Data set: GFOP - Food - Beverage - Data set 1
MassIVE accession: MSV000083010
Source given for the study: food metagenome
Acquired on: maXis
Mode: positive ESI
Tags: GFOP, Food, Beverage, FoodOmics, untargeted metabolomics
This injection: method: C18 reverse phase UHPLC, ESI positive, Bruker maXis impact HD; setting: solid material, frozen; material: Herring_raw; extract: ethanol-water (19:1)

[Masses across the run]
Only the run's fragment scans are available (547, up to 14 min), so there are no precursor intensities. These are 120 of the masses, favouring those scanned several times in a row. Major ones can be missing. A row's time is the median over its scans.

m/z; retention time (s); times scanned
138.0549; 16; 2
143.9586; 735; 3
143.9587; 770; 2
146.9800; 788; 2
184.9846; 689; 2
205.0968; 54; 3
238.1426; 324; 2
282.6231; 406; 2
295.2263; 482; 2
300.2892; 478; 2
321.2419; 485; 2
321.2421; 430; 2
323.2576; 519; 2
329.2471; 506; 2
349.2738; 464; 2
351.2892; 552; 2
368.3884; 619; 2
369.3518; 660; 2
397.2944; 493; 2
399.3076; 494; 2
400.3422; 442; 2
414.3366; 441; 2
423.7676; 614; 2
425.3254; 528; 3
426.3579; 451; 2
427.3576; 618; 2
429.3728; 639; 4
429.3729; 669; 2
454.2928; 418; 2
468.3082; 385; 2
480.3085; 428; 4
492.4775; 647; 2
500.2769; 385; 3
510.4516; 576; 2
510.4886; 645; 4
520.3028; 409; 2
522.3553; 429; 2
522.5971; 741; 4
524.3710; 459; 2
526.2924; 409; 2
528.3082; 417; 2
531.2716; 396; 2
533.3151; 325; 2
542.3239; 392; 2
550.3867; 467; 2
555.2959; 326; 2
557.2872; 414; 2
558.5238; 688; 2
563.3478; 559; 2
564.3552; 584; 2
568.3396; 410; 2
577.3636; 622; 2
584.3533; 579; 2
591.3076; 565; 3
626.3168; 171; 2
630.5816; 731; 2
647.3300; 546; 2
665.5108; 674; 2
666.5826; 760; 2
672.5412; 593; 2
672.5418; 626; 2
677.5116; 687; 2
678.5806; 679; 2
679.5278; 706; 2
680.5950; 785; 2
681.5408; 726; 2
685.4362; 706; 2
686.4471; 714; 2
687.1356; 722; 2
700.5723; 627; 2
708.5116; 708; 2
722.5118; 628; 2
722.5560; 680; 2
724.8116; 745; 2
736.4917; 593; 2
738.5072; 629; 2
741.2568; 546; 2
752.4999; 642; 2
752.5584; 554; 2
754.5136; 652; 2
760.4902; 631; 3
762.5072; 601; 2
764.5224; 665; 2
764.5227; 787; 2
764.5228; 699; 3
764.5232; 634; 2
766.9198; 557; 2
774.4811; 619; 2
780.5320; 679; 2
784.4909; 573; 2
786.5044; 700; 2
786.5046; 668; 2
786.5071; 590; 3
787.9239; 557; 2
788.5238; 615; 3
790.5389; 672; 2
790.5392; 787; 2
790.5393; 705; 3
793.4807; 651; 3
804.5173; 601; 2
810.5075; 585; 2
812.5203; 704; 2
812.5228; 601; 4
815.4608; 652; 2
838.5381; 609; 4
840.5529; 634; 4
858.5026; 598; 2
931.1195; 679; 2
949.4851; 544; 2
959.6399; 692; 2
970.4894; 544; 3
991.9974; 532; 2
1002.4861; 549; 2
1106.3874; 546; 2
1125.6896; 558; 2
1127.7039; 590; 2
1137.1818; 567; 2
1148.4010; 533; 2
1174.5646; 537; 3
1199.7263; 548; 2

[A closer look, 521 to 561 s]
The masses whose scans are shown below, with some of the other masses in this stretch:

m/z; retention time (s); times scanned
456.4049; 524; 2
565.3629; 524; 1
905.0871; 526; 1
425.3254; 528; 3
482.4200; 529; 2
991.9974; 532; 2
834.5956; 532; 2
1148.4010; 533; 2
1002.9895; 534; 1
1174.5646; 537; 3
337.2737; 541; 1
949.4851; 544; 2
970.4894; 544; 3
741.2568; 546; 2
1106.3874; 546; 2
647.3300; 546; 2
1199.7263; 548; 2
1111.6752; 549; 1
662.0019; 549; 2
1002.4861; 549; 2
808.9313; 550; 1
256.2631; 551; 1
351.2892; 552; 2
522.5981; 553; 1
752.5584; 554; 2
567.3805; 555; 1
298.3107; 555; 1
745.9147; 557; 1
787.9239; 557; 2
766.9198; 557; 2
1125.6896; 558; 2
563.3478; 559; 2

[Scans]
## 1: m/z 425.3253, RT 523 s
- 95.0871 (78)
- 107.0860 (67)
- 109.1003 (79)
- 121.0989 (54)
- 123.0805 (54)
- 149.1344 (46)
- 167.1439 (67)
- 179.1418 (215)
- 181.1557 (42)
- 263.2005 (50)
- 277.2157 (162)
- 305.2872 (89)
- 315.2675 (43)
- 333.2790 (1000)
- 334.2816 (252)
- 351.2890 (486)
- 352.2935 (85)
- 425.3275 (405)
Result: Tentative formulas, best first: C25H45O5+, score 0.90. Top candidate: [M+H]+ of C25H44O5. Under C25H45O5+: fragment formulas: 351.2890 C22H39O3+, 333.2790 C22H37O2+, 315.2675 C22H35O+, 277.2157 C18H29O2+, 263.2005 C17H27O2+, 167.1439 C11H19O+, 123.0805 C8H11O+, 109.1003 C8H13+, 107.0860 C8H11+.

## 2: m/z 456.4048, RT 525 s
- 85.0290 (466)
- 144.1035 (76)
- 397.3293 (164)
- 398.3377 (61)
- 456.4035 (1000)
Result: Composition C27H54NO4+; not identified further. Estimated probability 1.00. Likely class: Fatty Acyls.
Peak assignments:
- 456.4035: precursor
- 85.0290: C4H5O2+

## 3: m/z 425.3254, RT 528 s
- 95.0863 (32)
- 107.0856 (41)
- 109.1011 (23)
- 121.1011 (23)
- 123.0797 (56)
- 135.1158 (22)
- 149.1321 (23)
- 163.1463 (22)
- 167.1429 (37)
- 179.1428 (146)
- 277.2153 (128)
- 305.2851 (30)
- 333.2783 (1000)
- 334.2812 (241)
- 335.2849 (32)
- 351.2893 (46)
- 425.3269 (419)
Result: Likely formula C25H44O5 ([M+H]+, ion C25H45O5+). Estimated probability 0.98. Likely class: Fatty Acyls.
Structure candidates for C25H44O5 [M+H]+, most likely first:
- CCCCCc1oc(CCCCCCCCCCC(=O)OCC(O)CO)c(C)c1C (in silico): 16%
- CCCCCc1oc(CCCCCCCCCCC(=O)OC(CO)CO)c(C)c1C (in silico): 5%
- other: 79%
Peak assignments:
- 425.3269: precursor
- 351.2893: C22H39O3+ (loss of C3H6O2)
- 333.2783: C22H37O2+ (loss of C3H8O3)
- 277.2153: C18H29O2+ (loss of C7H16O3)
- 179.1428: C12H19O+
- 123.0797: C8H11O+
- 107.0856: C8H11+

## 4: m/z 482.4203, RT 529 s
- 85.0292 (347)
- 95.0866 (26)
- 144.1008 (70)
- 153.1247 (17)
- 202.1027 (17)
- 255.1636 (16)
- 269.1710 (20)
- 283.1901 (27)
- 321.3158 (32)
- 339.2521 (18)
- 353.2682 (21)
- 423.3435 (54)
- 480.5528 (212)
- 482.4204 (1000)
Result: A weak lead: CAR 22:1, C29H56NO4, [M]+. This scan alone may not settle the call. Estimated probability 0.55.
Peak assignments:
- 482.4204: precursor
- 353.2682: C21H37O4+ (loss of C8H19N)
- 339.2521: C20H35O4+ (loss of C9H21N)
- 321.3158: C22H41O+ (loss of C7H15NO3)
- 283.1901: C16H27O4+ (loss of C13H29N)
- 85.0292: C4H5O2+

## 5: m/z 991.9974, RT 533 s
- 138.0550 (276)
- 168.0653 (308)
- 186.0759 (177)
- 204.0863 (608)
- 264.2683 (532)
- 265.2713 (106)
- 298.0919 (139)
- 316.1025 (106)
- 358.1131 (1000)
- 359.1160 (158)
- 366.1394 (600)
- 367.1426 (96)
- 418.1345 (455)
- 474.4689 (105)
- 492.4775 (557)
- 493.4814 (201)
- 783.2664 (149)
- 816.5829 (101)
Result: Fragments with one fitting formula: 168.0653 C8H10NO3+, 138.0550 C7H8NO2+.

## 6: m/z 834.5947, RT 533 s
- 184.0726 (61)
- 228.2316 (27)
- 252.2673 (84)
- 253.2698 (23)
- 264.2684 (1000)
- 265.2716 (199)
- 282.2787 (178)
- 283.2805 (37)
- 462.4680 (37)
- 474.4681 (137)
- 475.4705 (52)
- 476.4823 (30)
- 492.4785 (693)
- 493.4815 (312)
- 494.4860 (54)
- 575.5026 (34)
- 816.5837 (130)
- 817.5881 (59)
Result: Likely formula C44H83NO13 ([M+H]+, ion C44H84NO13+). Estimated probability 0.95. Likely class: Sphingolipids.
Peak assignments:
- 816.5837: C44H82NO12+ (loss of H2O)
- 492.4785: C32H62NO2+
- 474.4681: C32H60NO+
- 282.2787: C18H36NO+
- 264.2684: C18H34N+

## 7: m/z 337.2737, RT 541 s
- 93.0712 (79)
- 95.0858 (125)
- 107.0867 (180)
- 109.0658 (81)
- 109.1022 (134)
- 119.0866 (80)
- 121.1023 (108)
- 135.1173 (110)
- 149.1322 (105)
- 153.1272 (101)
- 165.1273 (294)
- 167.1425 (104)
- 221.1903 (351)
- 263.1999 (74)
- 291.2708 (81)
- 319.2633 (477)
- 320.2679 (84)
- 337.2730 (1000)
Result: Likely formula C21H36O3 ([M+H]+, ion C21H37O3+). Estimated probability 0.74.
Structure candidates for C21H36O3 [M+H]+, most likely first:
- 3-Methyl-5-pentyl-2-furanundecanoic acid, CCCCCc1cc(C)c(CCCCCCCCCCC(=O)O)o1: 10%
- other: 90%
Peak assignments:
- 337.2730: precursor
- 319.2633: C21H35O2+ (loss of H2O)
- 263.1999: C17H27O2+ (loss of C4H10O)
- 221.1903: C15H25O+ (loss of C6H12O2)
- 167.1425: C11H19O+ (loss of C10H18O2)
- 165.1273: C11H17O+ (loss of C10H20O2)
- 153.1272: C10H17O+ (loss of C11H20O2)
- 149.1322: C11H17+ (loss of C10H20O3)
- 135.1173: C10H15+
- 109.1022: C8H13+
- 109.0658: C7H9O+
- 95.0858: C7H11+

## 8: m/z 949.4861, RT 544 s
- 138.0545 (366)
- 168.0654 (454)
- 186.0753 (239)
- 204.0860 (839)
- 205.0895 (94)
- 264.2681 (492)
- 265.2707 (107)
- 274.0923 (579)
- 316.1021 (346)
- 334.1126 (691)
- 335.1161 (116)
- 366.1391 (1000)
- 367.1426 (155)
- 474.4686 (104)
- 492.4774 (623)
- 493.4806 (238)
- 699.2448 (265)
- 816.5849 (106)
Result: Fragments with one fitting formula: 168.0654 C8H10NO3+.

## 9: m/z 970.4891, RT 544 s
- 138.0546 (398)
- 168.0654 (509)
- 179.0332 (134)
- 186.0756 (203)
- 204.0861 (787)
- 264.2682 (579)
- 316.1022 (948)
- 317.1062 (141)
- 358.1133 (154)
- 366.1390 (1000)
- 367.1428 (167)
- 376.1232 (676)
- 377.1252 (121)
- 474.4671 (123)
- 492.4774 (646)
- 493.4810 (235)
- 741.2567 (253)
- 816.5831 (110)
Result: Fragments with one fitting formula: 168.0654 C8H10NO3+.

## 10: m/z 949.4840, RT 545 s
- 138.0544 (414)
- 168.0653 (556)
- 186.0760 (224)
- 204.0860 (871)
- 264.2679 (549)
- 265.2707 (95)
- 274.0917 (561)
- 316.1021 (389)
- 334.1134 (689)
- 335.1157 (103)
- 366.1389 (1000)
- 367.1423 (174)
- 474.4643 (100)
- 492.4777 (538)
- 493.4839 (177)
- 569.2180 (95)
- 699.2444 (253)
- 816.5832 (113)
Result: Fragments with one fitting formula: 168.0653 C8H10NO3+.

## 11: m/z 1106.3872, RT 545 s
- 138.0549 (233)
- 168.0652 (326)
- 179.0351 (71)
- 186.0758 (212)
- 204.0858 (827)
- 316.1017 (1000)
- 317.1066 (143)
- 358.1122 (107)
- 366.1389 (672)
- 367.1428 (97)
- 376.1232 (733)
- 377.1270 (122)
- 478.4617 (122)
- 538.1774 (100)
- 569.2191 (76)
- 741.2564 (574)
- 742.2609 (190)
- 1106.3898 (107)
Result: Fragments with one fitting formula: 168.0652 C8H10NO3+, 138.0549 C7H8NO2+.

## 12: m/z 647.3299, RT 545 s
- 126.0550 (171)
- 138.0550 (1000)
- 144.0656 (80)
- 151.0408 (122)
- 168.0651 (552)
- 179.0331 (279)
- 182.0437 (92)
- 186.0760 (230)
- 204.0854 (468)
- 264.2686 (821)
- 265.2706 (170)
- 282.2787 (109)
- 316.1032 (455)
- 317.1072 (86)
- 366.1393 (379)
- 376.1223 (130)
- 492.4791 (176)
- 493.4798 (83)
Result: Fragments with one fitting formula: 144.0656 C6H10NO3+, 138.0550 C7H8NO2+, 126.0550 C6H8NO2+.

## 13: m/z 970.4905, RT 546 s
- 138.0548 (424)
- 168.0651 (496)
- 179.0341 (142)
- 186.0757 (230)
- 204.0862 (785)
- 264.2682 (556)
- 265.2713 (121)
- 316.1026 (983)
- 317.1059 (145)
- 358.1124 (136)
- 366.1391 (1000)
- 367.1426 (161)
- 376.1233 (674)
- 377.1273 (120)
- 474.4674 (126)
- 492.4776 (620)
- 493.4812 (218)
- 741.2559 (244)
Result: Fragments with one fitting formula: 138.0548 C7H8NO2+.

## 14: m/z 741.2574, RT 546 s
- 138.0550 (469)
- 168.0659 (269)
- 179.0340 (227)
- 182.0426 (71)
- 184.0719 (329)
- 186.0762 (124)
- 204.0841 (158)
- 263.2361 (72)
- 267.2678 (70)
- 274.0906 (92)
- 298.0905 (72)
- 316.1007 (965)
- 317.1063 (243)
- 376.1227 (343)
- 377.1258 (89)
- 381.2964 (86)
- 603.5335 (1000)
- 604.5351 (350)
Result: Fragments with one fitting formula: 168.0659 C8H10NO3+, 138.0550 C7H8NO2+.

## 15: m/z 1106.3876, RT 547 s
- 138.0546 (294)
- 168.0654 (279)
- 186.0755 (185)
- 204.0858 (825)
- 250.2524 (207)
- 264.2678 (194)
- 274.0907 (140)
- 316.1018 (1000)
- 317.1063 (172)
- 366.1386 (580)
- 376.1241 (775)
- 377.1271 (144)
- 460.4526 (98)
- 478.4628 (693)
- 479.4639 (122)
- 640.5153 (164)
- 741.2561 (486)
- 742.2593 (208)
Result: Fragments with one fitting formula: 168.0654 C8H10NO3+, 138.0546 C7H8NO2+.

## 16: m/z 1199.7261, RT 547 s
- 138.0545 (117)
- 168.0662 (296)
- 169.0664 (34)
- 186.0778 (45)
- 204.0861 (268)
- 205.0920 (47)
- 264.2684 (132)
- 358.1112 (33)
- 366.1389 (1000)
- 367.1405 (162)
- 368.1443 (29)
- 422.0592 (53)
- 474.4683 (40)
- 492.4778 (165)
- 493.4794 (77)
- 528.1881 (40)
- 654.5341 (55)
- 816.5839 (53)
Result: Likely formula C58H106N2O23 ([M+H]+, ion C58H107N2O23+). Estimated probability 0.86. Likely class: Sphingolipids. This scan alone may not settle the call.
Structure candidates for C58H106N2O23 [M+H]+, most likely first:
- GA1 d18:1/14:0, CCCCCCCCCCCCCC=CC(O)C(COC1OC(CO)C(OC2OC(CO)C(OC3OC(CO)C(O)C(OC4OC(CO)C(O)C(O)C4O)C3NC(C)=O)C(O)C2O)C(O)C1O)NC(=O)CCCCCCCCCCCCC: 18%
- Gb4Cer d18:1/14:0, CCCCCCCCCCCCCC=CC(O)C(COC1OC(CO)C(OC2OC(CO)C(OC3OC(CO)C(O)C(OC4OC(CO)C(O)C(O)C4NC(C)=O)C3O)C(O)C2O)C(O)C1O)NC(=O)CCCCCCCCCCCCC: 7%
- GA1 d20:1/12:0, CCCCCCCCCCCCCCCC=CC(O)C(COC1OC(CO)C(OC2OC(CO)C(OC3OC(CO)C(O)C(OC4OC(CO)C(O)C(O)C4O)C3NC(C)=O)C(O)C2O)C(O)C1O)NC(=O)CCCCCCCCCCC: 4%
- iGb4Cer d18:1/14:0, CCCCCCCCCCCCCC=CC(O)C(COC1OC(CO)C(OC2OC(CO)C(O)C(OC3OC(CO)C(O)C(OC4OC(CO)C(O)C(O)C4NC(C)=O)C3O)C2O)C(O)C1O)NC(=O)CCCCCCCCCCCCC: 4%
- other: 67%
Peak assignments:
- 816.5839: C44H82NO12+
- 492.4778: C32H62NO2+
- 366.1389: C14H24NO10+
- 264.2684: C18H34N+
- 204.0861: C8H14NO5+
- 168.0662: C8H10NO3+
- 138.0545: C7H8NO2+

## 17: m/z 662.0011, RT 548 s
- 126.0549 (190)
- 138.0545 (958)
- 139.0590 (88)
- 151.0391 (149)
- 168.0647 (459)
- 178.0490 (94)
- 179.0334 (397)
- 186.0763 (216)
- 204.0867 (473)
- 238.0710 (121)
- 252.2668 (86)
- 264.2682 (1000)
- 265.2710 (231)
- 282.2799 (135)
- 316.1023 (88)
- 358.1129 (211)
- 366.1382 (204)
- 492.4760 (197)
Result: Fragments with one fitting formula: 126.0549 C6H8NO2+.

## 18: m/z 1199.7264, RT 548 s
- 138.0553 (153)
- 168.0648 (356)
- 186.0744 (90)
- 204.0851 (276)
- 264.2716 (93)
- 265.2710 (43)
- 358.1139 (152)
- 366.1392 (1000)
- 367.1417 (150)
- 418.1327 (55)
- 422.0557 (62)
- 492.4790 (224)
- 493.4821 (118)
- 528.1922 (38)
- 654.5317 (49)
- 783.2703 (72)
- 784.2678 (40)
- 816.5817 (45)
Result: Likely formula C58H106N2O23 ([M+H]+, ion C58H107N2O23+). Estimated probability 0.88. Likely class: Sphingolipids.
Structure candidates for C58H106N2O23 [M+H]+, most likely first:
- GA1 d18:1/14:0, CCCCCCCCCCCCCC=CC(O)C(COC1OC(CO)C(OC2OC(CO)C(OC3OC(CO)C(O)C(OC4OC(CO)C(O)C(O)C4O)C3NC(C)=O)C(O)C2O)C(O)C1O)NC(=O)CCCCCCCCCCCCC: 20%
- Gb4Cer d18:1/14:0, CCCCCCCCCCCCCC=CC(O)C(COC1OC(CO)C(OC2OC(CO)C(OC3OC(CO)C(O)C(OC4OC(CO)C(O)C(O)C4NC(C)=O)C3O)C(O)C2O)C(O)C1O)NC(=O)CCCCCCCCCCCCC: 7%
- GA1 d20:1/12:0, CCCCCCCCCCCCCCCC=CC(O)C(COC1OC(CO)C(OC2OC(CO)C(OC3OC(CO)C(O)C(OC4OC(CO)C(O)C(O)C4O)C3NC(C)=O)C(O)C2O)C(O)C1O)NC(=O)CCCCCCCCCCC: 5%
- iGb4Cer d18:1/14:0, CCCCCCCCCCCCCC=CC(O)C(COC1OC(CO)C(OC2OC(CO)C(O)C(OC3OC(CO)C(O)C(OC4OC(CO)C(O)C(O)C4NC(C)=O)C3O)C2O)C(O)C1O)NC(=O)CCCCCCCCCCCCC: 5%
- other: 63%
Peak assignments:
- 816.5817: C44H82NO12+
- 492.4790: C32H62NO2+
- 422.0557: C14H16NO14+
- 418.1327: C17H24NO11+
- 366.1392: C14H24NO10+
- 358.1139: C15H20NO9+
- 168.0648: C8H10NO3+
- 138.0553: C7H8NO2+

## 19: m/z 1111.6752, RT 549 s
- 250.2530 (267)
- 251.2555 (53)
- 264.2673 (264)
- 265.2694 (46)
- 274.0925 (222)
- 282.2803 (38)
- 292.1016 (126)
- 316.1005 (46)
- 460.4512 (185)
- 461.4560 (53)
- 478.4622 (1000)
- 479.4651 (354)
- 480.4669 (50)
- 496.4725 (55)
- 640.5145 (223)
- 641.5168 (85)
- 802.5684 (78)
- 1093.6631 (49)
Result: Tentatively GM3 d18:1/13:0, CCCCCCCCCCCCCC=CC(O)C(COC1OC(CO)C(OC2OC(CO)C(O)C(OC3(C(=O)O)CC(O)C(NC(C)=O)C(C(O)C(O)CO)O3)C2O)C(O)C1O)NC(=O)CCCCCCCCCCCC or a related isomer (C54H98N2O21, [M+H]+). Estimated probability 0.50. Likely class: Sphingolipids.
Structure candidates for C54H98N2O21 [M+H]+, most likely first:
- GM3 d18:1/13:0, CCCCCCCCCCCCCC=CC(O)C(COC1OC(CO)C(OC2OC(CO)C(O)C(OC3(C(=O)O)CC(O)C(NC(C)=O)C(C(O)C(O)CO)O3)C2O)C(O)C1O)NC(=O)CCCCCCCCCCCC: 34%
- CCCCCCCCCCCCC=CC(O)C(COC1OC(CO)C(OC2OC(CO)C(O)C(OC3(C(=O)O)CC(O)C(NC(C)=O)C(C(O)C(O)CO)O3)C2O)C(O)C1O)NC(=O)CCCCCCCCCCCCC: 5%
- other: 61%
Peak assignments:
- 1093.6631: C54H97N2O20+ (loss of H2O)
- 802.5684: C43H80NO12+
- 640.5145: C37H70NO7+
- 496.4725: C31H62NO3+
- 478.4622: C31H60NO2+
- 460.4512: C31H58NO+
- 292.1016: C11H18NO8+
- 274.0925: C11H16NO7+
- 250.2530: C17H32N+

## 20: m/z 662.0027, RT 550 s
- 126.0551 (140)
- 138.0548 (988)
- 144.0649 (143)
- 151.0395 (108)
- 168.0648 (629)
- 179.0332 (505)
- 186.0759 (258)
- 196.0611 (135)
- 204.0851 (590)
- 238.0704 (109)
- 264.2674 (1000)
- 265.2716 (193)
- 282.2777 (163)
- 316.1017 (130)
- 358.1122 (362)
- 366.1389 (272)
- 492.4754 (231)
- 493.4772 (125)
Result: Fragments with one fitting formula: 144.0649 C6H10NO3+, 138.0548 C7H8NO2+, 126.0551 C6H8NO2+.

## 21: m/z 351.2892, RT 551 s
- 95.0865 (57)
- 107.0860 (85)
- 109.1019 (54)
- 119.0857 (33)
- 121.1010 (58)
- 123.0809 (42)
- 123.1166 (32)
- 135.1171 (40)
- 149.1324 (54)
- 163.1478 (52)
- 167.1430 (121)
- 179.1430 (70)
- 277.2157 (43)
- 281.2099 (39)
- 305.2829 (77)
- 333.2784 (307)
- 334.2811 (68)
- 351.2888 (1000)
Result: Tentatively 3,4-Dimethyl-5-pentyl-2-furanundecanoic acid, CCCCCc1oc(CCCCCCCCCCC(=O)O)c(C)c1C or a related isomer (C22H38O3, [M+H]+). Estimated probability 0.52.
Structure candidates for C22H38O3 [M+H]+, most likely first:
- 3,4-Dimethyl-5-pentyl-2-furanundecanoic acid, CCCCCc1oc(CCCCCCCCCCC(=O)O)c(C)c1C: 41%
- 11-(5-hexyl-4-methylfuran-2-yl)undecanoic acid, CCCCCCc1oc(CCCCCCCCCCC(=O)O)cc1C: 4%
- other: 55%
Peak assignments:
- 351.2888: precursor
- 333.2784: C22H37O2+ (loss of H2O)
- 305.2829: C21H37O+ (loss of CH2O2)
- 277.2157: C18H29O2+ (loss of C4H10O)
- 179.1430: C12H19O+ (loss of C10H20O2)
- 167.1430: C11H19O+ (loss of C11H20O2)
- 163.1478: C12H19+ (loss of C10H20O3)
- 149.1324: C11H17+
- 135.1171: C10H15+
- 123.1166: C9H15+
- 123.0809: C8H11O+
- 121.1010: C9H13+
- 119.0857: C9H11+
- 109.1019: C8H13+
- 107.0860: C8H11+
- 95.0865: C7H11+

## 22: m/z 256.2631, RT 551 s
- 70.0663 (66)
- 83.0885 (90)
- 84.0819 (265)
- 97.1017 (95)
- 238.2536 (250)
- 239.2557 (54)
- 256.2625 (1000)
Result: Composition C16H34NO+; not identified further. This scan alone may not settle the call.

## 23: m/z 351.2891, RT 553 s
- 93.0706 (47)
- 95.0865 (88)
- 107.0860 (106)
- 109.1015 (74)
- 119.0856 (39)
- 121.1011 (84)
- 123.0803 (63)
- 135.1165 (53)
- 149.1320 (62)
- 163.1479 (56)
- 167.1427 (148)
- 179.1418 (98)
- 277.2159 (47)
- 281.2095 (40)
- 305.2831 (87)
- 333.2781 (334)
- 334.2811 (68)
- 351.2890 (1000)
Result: Tentatively 3,4-Dimethyl-5-pentyl-2-furanundecanoic acid, CCCCCc1oc(CCCCCCCCCCC(=O)O)c(C)c1C or a related isomer (C22H38O3, [M+H]+). Estimated probability 0.52.
Structure candidates for C22H38O3 [M+H]+, most likely first:
- 3,4-Dimethyl-5-pentyl-2-furanundecanoic acid, CCCCCc1oc(CCCCCCCCCCC(=O)O)c(C)c1C: 41%
- 11-(5-hexyl-4-methylfuran-2-yl)undecanoic acid, CCCCCCc1oc(CCCCCCCCCCC(=O)O)cc1C: 4%
- other: 55%
Peak assignments:
- 351.2890: precursor
- 333.2781: C22H37O2+ (loss of H2O)
- 305.2831: C21H37O+ (loss of CH2O2)
- 277.2159: C18H29O2+ (loss of C4H10O)
- 167.1427: C11H19O+ (loss of C11H20O2)
- 163.1479: C12H19+ (loss of C10H20O3)
- 149.1320: C11H17+
- 135.1165: C10H15+
- 123.0803: C8H11O+
- 121.1011: C9H13+
- 119.0856: C9H11+
- 109.1015: C8H13+
- 107.0860: C8H11+
- 95.0865: C7H11+
- 93.0706: C7H9+

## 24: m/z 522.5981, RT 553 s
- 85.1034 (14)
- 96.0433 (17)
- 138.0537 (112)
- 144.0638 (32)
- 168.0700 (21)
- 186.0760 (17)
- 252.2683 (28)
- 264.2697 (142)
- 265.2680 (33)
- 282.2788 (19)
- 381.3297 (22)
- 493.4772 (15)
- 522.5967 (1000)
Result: Composition C36H76N+; not identified further. This scan alone may not settle the call.

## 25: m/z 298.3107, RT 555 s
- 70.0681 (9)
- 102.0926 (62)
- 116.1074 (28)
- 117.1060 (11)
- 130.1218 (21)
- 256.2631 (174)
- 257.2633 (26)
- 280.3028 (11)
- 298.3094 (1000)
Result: Likely formula C19H39NO ([M+H]+, ion C19H40NO+). This scan alone may not settle the call. Estimated probability 0.91.
Peak assignments:
- 298.3094: precursor
- 256.2631: C16H34NO+ (loss of C3H6)
- 130.1218: C7H16NO+ (loss of C12H24)
- 116.1074: C6H14NO+ (loss of C13H26)

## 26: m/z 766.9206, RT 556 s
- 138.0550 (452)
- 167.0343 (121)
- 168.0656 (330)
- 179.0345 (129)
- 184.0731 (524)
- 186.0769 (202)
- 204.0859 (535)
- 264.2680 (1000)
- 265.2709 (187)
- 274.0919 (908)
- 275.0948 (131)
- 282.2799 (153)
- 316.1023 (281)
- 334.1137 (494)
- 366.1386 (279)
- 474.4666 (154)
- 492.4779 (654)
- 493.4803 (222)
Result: Fragments with one fitting formula: 168.0656 C8H10NO3+, 138.0550 C7H8NO2+.

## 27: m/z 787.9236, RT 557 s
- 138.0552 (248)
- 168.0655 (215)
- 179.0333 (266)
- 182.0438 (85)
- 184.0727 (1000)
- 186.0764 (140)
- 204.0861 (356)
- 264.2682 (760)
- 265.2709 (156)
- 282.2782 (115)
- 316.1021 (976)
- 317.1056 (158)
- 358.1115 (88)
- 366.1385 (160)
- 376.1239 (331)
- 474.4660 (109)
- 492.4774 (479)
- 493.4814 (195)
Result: Fragments with one fitting formula: 168.0655 C8H10NO3+, 138.0552 C7H8NO2+.

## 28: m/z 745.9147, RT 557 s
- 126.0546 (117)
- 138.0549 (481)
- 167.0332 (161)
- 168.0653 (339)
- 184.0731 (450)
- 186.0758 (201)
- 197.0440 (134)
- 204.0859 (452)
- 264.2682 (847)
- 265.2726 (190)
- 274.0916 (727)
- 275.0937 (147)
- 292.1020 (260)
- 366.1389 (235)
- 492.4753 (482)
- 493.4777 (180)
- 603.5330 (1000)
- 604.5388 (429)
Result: Fragments with one fitting formula: 168.0653 C8H10NO3+, 138.0549 C7H8NO2+, 126.0546 C6H8NO2+.

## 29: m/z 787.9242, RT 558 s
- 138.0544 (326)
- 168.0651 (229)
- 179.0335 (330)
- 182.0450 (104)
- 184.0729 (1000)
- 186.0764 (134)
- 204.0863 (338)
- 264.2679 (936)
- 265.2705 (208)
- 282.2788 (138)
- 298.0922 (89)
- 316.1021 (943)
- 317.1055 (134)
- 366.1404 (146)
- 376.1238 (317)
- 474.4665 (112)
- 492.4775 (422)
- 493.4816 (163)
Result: No annotation.

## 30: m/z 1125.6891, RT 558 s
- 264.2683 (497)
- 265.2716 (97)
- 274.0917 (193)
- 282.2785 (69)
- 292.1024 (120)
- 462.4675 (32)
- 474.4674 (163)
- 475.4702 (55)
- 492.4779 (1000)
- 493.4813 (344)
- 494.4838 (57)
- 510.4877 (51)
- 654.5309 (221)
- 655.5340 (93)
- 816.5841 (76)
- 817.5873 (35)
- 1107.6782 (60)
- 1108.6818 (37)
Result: Tentatively GM3 d18:1/14:0, CCCCCCCCCCCCCC=CC(O)C(COC1OC(CO)C(OC2OC(CO)C(O)C(OC3(C(=O)O)CC(O)C(NC(C)=O)C(C(O)C(O)CO)O3)C2O)C(O)C1O)NC(=O)CCCCCCCCCCCCC or a related isomer (C55H100N2O21, [M+H]+). Estimated probability 0.53. Likely class: Sphingolipids.
Peak assignments:
- 1107.6782: C55H99N2O20+ (loss of H2O)
- 816.5841: C44H82NO12+
- 654.5309: C38H72NO7+
- 510.4877: C32H64NO3+
- 492.4779: C32H62NO2+
- 474.4674: C32H60NO+
- 292.1024: C11H18NO8+
- 282.2785: C18H36NO+
- 274.0917: C11H16NO7+
- 264.2683: C18H34N+

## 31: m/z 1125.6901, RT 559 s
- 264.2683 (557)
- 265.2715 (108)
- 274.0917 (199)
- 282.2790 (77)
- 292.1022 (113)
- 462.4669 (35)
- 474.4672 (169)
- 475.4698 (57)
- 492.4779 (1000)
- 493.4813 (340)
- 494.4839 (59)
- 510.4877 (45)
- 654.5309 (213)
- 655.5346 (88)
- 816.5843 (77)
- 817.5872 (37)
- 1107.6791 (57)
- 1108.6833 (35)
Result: Tentatively GM3 d18:1/14:0, CCCCCCCCCCCCCC=CC(O)C(COC1OC(CO)C(OC2OC(CO)C(O)C(OC3(C(=O)O)CC(O)C(NC(C)=O)C(C(O)C(O)CO)O3)C2O)C(O)C1O)NC(=O)CCCCCCCCCCCCC or a related isomer (C55H100N2O21, [M+H]+). Estimated probability 0.53. Likely class: Sphingolipids.
Peak assignments:
- 1107.6791: C55H99N2O20+ (loss of H2O)
- 816.5843: C44H82NO12+
- 654.5309: C38H72NO7+
- 510.4877: C32H64NO3+
- 492.4779: C32H62NO2+
- 474.4672: C32H60NO+
- 292.1022: C11H18NO8+
- 282.2790: C18H36NO+
- 274.0917: C11H16NO7+
- 264.2683: C18H34N+

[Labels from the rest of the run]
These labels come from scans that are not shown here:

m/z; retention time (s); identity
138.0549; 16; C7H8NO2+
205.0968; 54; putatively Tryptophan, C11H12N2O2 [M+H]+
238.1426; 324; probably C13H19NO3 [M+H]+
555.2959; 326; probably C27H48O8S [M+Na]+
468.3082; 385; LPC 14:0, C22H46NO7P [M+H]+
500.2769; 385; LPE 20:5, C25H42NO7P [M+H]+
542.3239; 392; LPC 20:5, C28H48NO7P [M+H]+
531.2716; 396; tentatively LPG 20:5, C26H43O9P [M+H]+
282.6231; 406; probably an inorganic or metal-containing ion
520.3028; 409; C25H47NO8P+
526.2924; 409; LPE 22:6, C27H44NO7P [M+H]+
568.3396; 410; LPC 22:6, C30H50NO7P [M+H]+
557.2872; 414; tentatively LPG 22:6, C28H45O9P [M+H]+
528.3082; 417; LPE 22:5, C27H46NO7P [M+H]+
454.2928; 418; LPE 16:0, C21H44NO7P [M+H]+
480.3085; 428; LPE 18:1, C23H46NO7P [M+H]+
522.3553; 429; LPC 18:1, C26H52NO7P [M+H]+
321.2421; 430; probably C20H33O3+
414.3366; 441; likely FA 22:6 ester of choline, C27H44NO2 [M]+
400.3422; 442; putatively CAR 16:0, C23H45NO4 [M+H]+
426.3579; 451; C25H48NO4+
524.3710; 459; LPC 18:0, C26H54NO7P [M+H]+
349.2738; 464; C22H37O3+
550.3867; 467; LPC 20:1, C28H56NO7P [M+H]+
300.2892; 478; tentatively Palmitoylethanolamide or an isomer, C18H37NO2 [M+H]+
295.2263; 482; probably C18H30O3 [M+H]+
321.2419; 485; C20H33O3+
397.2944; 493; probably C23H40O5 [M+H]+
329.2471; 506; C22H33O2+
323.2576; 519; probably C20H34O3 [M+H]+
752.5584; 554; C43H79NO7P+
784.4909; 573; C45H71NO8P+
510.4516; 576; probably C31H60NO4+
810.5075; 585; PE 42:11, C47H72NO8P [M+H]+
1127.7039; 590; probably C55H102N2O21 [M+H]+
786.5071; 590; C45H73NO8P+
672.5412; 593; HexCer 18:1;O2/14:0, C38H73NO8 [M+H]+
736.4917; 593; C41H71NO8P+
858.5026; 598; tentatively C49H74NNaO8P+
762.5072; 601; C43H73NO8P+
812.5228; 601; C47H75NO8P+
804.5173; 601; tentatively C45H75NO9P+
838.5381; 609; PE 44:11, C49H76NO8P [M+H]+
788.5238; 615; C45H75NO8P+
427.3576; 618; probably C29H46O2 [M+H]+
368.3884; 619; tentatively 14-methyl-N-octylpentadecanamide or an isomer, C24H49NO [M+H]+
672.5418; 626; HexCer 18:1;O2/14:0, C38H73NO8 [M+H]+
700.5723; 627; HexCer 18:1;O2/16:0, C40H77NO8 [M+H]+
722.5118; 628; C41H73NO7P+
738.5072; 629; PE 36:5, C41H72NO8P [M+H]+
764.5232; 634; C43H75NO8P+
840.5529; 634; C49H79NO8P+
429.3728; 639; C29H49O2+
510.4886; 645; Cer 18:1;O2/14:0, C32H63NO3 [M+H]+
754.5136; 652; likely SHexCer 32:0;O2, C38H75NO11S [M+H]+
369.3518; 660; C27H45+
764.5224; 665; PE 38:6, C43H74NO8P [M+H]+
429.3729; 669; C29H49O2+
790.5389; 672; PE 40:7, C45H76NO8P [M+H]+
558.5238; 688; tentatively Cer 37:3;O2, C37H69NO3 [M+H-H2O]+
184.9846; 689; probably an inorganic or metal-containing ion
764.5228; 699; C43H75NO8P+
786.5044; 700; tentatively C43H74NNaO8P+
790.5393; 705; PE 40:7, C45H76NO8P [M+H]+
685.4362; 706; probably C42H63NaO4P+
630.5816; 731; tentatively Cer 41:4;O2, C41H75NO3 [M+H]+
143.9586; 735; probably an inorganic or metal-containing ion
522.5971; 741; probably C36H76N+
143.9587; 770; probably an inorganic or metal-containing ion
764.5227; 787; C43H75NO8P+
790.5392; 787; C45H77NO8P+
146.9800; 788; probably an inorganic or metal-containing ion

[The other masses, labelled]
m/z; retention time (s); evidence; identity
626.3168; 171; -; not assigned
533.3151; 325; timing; probably [M+H]+ of the molecule that gives 555.2959 (C27H48O8S)
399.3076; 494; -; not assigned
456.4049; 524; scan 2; C27H54NO4+
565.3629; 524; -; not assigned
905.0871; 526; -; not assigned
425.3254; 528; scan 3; probably C25H44O5 [M+H]+
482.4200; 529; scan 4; tentatively CAR 22:1, C29H56NO4 [M]+
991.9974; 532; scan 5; not assigned
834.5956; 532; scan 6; probably C44H83NO13 [M+H]+
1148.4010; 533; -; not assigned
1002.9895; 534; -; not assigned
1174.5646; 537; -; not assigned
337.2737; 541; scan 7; probably C21H36O3 [M+H]+
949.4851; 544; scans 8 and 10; not assigned
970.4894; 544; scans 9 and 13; not assigned
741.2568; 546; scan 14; not assigned
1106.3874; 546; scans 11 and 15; not assigned
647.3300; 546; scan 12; not assigned
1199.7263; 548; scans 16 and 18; probably C58H106N2O23 [M+H]+
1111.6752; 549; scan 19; tentatively GM3 d18:1/13:0 or an isomer, C54H98N2O21 [M+H]+
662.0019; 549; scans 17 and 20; not assigned
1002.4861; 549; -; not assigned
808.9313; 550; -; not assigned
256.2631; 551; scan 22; probably C16H34NO+
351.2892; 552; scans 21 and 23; tentatively 3,4-Dimethyl-5-pentyl-2-furanundecanoic acid or an isomer, C22H38O3 [M+H]+
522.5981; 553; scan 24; probably C36H76N+
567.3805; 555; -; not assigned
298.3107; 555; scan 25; probably C19H39NO [M+H]+
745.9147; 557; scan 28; not assigned
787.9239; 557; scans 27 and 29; not assigned
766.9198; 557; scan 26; not assigned
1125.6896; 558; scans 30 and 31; tentatively GM3 d18:1/14:0 or an isomer, C55H100N2O21 [M+H]+
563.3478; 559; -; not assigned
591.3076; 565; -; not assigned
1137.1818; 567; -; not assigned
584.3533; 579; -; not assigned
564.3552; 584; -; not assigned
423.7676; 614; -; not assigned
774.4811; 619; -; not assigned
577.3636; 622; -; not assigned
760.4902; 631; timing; probably [M+Na]+ of the molecule that gives 738.5072 (PE 36:5)
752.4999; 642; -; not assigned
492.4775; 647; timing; probably [M+H-H2O]+ of the molecule that gives 510.4886 (Cer 18:1;O2/14:0)
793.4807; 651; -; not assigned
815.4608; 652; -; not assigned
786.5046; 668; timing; probably [M+Na]+ of the molecule that gives 764.5224 (PE 38:6)
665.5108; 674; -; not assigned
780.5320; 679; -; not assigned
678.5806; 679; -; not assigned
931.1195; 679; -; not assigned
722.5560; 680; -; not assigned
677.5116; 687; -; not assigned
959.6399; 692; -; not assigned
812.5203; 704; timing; probably [M+Na]+ of the molecule that gives 790.5393 (PE 40:7)
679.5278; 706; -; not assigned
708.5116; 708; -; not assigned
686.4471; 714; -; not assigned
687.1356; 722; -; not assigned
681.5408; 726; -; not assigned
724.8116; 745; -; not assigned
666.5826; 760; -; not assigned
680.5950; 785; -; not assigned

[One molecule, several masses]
- At 326 s, 2 masses probably come from one molecule, C27H48O8S: 555.2959 [M+Na]+ and 533.3151 [M+H]+.
- At 629 s, 2 masses probably come from one molecule, PE 36:5 (C41H72NO8P): 738.5072 [M+H]+ and 760.4902 [M+Na]+.
- At 645 s, 2 masses probably come from one molecule, Cer 18:1;O2/14:0 (C32H63NO3): 510.4886 [M+H]+ and 492.4775 [M+H-H2O]+.
- At 665 s, 2 masses probably come from one molecule, PE 38:6 (C43H74NO8P): 764.5224 [M+H]+ and 786.5046 [M+Na]+.
- At 705 s, 2 masses probably come from one molecule, PE 40:7 (C45H76NO8P): 790.5393 [M+H]+ and 812.5203 [M+Na]+.